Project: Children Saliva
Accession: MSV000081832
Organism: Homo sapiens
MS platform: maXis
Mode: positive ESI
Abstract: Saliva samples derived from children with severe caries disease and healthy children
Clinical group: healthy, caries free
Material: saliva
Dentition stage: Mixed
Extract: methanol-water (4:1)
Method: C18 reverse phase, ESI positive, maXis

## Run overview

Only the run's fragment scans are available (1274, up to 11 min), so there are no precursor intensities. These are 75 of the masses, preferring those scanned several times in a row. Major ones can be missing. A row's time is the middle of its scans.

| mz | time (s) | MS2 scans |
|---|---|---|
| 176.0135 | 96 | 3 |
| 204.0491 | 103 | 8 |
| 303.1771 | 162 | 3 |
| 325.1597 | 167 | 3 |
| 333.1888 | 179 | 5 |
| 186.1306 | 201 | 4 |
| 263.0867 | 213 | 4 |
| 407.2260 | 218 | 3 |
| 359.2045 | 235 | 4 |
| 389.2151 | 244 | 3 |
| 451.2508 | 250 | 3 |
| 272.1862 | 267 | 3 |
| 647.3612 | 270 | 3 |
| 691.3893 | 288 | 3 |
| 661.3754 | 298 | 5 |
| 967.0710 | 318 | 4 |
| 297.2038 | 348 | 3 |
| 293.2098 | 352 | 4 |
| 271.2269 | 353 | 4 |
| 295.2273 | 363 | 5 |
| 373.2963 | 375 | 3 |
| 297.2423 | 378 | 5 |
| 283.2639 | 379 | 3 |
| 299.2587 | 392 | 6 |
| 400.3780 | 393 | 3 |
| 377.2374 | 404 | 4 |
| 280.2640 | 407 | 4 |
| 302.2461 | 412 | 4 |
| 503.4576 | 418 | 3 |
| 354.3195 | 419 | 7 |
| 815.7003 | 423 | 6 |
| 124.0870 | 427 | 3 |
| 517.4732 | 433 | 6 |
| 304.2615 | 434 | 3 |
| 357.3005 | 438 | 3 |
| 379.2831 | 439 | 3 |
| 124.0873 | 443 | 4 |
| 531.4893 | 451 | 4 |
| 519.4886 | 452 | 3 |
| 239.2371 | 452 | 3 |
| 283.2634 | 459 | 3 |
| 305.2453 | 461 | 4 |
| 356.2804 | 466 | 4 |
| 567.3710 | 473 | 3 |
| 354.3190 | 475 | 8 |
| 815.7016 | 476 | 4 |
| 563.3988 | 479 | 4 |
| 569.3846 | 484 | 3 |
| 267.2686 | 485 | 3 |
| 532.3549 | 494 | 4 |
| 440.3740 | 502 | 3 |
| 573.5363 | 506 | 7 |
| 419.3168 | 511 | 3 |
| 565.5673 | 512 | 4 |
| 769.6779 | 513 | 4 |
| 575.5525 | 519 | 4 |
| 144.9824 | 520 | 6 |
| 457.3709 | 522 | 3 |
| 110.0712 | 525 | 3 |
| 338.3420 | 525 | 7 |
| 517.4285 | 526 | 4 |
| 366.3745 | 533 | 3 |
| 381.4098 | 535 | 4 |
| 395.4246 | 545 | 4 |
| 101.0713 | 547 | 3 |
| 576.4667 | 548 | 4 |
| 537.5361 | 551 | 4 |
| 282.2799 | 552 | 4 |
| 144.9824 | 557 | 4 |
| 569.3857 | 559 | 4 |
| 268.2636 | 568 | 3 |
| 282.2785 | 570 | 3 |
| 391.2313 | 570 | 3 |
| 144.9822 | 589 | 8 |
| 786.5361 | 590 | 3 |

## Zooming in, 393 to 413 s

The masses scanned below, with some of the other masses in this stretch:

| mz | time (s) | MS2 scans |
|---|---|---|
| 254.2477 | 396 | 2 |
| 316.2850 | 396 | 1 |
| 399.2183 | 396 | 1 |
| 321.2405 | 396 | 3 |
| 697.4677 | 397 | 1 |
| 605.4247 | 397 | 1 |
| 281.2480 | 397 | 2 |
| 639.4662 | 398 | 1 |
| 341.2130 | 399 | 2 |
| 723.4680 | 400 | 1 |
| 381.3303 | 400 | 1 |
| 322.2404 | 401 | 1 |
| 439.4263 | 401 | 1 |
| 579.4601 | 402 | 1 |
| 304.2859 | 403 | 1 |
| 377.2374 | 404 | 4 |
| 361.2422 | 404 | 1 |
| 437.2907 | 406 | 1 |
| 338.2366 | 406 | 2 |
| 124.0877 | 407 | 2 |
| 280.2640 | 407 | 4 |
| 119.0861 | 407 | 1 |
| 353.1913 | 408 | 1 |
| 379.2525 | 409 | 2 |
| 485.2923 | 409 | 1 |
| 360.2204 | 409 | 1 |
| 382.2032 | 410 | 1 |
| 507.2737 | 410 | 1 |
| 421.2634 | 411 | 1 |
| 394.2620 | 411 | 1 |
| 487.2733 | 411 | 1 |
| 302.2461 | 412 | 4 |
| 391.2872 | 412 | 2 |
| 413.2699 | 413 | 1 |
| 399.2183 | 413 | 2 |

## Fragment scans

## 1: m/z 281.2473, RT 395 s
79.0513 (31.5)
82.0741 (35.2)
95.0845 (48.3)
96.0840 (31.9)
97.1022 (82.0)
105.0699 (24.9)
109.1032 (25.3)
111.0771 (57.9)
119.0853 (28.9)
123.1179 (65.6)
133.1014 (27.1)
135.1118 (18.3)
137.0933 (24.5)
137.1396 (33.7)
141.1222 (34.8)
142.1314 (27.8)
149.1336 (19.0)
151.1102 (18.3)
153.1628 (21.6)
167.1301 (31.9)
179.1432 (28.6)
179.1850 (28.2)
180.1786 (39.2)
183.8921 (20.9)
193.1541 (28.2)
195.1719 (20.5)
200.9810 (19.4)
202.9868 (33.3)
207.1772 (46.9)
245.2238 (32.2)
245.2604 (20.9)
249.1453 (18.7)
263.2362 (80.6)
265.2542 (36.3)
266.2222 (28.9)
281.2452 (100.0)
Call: Ion formula C18H33O2+; adduct and structure open.

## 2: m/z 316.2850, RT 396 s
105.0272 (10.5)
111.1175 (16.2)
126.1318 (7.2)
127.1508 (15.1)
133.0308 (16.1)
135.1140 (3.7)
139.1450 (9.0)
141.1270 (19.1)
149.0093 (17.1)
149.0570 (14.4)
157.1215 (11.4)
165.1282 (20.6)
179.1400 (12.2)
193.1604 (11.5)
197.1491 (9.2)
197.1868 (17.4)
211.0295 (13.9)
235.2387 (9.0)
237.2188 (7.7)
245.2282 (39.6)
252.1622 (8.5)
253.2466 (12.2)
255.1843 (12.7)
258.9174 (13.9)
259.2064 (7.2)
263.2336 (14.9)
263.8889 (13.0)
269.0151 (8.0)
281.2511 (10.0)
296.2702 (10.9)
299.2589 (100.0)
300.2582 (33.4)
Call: C18H38NO3+; most likely C18H34O3 as [M+NH4]+. No structure assigned.

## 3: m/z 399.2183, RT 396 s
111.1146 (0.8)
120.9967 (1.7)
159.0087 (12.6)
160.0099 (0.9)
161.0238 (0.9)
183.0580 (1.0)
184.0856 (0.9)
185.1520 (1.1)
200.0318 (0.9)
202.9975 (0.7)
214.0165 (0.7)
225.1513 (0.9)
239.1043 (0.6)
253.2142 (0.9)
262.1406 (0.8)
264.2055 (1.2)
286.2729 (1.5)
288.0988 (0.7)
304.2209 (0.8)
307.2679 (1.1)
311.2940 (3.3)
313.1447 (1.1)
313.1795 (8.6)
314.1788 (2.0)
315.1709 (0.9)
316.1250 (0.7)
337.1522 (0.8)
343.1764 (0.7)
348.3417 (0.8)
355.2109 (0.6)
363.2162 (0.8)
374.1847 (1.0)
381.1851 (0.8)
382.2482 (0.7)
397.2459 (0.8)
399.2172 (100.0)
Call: Ion formula probably C24H31O5+. A better scan would help confirm this.

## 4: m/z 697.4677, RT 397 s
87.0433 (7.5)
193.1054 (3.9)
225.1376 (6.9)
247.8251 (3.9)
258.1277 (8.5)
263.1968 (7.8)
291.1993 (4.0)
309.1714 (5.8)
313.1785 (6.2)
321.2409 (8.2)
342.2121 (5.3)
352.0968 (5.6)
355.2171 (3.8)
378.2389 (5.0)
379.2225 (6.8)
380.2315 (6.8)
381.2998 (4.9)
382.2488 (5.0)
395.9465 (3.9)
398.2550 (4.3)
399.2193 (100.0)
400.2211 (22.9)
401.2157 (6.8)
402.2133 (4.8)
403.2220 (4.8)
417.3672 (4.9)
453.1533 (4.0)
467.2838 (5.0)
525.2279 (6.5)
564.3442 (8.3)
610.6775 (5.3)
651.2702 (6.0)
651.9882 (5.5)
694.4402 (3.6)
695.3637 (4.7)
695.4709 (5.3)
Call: Ion formula probably C42H65O8+. A better scan would help confirm this.

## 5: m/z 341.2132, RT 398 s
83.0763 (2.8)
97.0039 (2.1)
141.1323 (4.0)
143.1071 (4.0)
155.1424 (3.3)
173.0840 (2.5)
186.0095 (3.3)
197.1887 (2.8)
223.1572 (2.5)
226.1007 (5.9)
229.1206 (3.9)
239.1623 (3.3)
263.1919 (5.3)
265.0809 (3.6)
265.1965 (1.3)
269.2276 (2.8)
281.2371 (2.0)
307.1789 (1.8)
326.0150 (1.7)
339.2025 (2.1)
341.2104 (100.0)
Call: Ion formula probably C22H29O3+. A better scan would help confirm this.

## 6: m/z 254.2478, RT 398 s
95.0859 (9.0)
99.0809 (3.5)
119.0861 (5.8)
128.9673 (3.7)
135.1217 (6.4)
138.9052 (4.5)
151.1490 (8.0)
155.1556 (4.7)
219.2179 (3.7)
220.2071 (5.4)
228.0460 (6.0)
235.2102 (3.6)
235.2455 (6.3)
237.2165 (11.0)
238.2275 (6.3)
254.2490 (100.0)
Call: Ion formula probably C16H32NO+.

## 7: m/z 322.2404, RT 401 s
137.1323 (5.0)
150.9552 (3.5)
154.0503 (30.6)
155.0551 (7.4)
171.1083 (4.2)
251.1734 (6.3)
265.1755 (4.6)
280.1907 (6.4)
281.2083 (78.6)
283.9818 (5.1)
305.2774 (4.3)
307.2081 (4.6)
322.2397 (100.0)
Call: No formula scored well. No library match.

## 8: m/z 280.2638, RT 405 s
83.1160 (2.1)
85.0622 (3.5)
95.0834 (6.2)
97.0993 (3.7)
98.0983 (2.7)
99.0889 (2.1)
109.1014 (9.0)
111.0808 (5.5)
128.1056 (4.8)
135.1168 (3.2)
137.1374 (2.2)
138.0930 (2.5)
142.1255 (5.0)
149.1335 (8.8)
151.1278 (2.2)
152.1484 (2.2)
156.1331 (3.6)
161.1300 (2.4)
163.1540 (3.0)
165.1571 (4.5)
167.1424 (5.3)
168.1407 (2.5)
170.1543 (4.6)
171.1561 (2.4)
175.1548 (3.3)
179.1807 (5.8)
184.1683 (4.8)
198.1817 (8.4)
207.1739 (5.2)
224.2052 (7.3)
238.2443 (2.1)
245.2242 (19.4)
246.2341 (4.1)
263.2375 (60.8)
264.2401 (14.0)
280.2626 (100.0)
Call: Ion formula C18H34NO+; adduct and structure open. (p = 0.99).
Peak formulas, by exact mass:
m/z 280.2626 C18H34NO+ precursor
m/z 263.2375 C18H31O+ (NH3 lost)
m/z 207.1739 C14H23O+ (C4H11N lost)
m/z 184.1683 C11H22NO+ (C7H12 lost)
m/z 170.1543 C10H20NO+ (C8H14 lost)
m/z 167.1424 C11H19O+ (C7H15N lost)
m/z 135.1168 C10H15+ (C8H19NO lost)
m/z 111.0808 C7H11O+ (C11H23N lost)
m/z 109.1014 C8H13+ (C10H21NO lost)

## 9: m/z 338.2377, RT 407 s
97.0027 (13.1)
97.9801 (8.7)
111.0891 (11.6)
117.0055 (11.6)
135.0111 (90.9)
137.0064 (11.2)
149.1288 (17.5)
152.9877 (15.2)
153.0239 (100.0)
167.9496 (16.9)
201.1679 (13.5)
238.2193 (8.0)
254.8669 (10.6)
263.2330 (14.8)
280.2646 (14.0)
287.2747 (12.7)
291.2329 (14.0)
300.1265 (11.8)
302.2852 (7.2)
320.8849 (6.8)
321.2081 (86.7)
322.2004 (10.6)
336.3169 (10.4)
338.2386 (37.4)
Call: Ion formula probably C16H36NO4S+. A better scan would help confirm this.

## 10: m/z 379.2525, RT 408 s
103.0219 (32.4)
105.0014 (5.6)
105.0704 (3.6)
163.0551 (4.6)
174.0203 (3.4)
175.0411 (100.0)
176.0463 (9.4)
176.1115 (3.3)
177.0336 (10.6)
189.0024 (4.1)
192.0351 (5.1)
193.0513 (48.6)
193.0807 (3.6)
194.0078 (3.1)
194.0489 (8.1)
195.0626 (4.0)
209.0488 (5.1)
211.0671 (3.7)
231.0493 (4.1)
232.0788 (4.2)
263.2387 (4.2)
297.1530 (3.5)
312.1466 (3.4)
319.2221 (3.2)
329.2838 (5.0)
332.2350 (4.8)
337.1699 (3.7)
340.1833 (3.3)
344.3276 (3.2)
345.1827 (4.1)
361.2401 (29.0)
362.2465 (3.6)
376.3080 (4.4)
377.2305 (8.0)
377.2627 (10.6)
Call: Precursor loses H2O to 361.2401. Formula candidates: C20H35N4OS+, score 0.10. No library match.

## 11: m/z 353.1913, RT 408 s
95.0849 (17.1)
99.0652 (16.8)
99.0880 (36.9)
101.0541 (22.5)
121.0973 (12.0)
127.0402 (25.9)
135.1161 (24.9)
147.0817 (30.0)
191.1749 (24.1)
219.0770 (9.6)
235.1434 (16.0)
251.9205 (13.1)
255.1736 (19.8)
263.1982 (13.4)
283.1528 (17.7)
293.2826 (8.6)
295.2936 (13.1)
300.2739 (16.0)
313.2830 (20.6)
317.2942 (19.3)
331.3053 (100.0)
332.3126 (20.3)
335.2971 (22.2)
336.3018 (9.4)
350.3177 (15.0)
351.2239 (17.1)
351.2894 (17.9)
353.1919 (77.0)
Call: Fragments with one fitting formula: 135.1161 C10H15+, 95.0849 C7H11+. No formula scored well. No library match.

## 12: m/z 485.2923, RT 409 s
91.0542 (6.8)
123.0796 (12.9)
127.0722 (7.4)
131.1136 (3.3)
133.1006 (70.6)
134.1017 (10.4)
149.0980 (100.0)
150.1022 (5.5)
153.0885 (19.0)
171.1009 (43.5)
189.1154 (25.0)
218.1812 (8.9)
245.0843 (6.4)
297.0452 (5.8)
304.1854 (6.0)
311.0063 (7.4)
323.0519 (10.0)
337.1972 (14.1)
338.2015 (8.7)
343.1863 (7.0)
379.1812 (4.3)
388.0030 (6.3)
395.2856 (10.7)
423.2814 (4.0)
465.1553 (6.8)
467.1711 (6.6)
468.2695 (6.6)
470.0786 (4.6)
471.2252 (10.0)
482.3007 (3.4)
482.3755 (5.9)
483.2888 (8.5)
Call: Ion formula probably C29H41O6+. A better scan would help confirm this. Some main peaks are unassigned, so the spectrum may be mixed.

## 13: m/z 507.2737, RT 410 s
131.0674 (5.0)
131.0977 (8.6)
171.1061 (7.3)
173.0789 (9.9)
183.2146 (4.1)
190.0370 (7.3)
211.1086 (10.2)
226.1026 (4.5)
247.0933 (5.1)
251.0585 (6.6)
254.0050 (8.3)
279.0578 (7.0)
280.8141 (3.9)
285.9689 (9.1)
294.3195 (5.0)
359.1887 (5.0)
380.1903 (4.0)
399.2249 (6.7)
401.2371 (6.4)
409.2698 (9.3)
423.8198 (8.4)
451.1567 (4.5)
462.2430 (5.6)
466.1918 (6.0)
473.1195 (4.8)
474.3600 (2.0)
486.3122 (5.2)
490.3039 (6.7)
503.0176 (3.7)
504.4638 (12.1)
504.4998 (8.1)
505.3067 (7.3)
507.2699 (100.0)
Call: Ion formula probably C29H40NaO6+. Another ion of the same compound would help confirm this.

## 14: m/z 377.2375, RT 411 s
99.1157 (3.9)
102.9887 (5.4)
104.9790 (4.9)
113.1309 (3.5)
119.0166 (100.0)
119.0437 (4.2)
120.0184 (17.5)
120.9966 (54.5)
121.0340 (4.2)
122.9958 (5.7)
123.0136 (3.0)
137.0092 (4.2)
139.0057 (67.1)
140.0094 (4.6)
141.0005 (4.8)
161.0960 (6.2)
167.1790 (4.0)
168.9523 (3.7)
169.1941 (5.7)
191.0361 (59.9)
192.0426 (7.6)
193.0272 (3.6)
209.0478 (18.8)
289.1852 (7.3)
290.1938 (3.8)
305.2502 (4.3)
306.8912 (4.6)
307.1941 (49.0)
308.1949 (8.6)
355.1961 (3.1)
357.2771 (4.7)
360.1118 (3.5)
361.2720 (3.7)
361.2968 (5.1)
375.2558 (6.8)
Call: C19H37O5S+; most likely C19H36O5S as [M+H]+. No structure assigned. (p = 0.74).
Peak formulas, by exact mass:
m/z 307.1941 C15H31O4S+ (C4H6O lost)
m/z 305.2502 C17H37O2S+ (C2O3 lost)
m/z 209.0478 C7H13O5S+ (C12H24 lost)
m/z 191.0361 C7H11O4S+ (C12H26O lost)
m/z 169.1941 C12H25+
m/z 167.1790 C12H23+
m/z 161.0960 C11H13O+
m/z 141.0005 C6H5O2S+
m/z 139.0057 C3H7O4S+
m/z 119.0166 C4H7O2S+

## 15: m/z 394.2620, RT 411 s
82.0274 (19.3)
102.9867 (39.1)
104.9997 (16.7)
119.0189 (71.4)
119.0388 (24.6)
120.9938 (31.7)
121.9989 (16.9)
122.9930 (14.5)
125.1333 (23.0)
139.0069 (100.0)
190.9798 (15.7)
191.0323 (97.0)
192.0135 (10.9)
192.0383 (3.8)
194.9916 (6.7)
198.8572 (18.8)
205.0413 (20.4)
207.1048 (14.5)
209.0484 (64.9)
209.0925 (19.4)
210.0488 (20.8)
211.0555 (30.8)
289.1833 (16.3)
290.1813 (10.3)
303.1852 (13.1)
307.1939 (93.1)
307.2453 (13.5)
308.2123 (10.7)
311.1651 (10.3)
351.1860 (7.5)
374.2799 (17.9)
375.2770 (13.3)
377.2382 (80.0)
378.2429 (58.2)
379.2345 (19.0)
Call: Ion formula probably C19H40NO5S+. Another ion of the same compound would help confirm this.

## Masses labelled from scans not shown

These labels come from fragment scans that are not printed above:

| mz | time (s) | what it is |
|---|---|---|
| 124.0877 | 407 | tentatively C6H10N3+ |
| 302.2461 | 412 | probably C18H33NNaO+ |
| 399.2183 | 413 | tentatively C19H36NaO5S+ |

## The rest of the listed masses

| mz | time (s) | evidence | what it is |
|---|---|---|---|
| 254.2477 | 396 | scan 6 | tentatively C16H32NO+ |
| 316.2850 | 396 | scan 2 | probably C18H34O3 [M+NH4]+ |
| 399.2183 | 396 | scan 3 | tentatively C24H31O5+ |
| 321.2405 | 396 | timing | probably [M+Na]+ of the molecule that gives 316.2850 (C18H34O3) |
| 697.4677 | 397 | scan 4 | tentatively C42H65O8+ |
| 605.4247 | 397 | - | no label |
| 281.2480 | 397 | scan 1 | probably C18H33O2+ |
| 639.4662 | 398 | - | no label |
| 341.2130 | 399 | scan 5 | tentatively C22H29O3+ |
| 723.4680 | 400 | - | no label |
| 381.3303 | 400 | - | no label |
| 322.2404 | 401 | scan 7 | no label |
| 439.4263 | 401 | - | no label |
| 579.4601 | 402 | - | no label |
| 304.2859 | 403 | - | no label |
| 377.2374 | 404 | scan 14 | probably C19H36O5S [M+H]+ |
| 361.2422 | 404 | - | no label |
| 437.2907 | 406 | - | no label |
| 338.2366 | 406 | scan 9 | tentatively C16H36NO4S+ |
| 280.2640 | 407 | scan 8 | C18H34NO+ |
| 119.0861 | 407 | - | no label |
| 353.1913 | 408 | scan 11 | no label |
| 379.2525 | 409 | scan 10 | no label |
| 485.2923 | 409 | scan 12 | tentatively C29H41O6+ (the spectrum may be mixed) |
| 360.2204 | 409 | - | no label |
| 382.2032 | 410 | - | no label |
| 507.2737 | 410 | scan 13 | tentatively C29H40NaO6+ |
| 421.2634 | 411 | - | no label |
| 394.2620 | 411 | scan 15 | tentatively C19H40NO5S+ |
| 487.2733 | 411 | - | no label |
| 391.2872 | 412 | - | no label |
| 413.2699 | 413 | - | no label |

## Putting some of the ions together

- At 396 s, 2 masses probably come from one molecule, C18H34O3: 316.2850 [M+NH4]+ and 321.2405 [M+Na]+.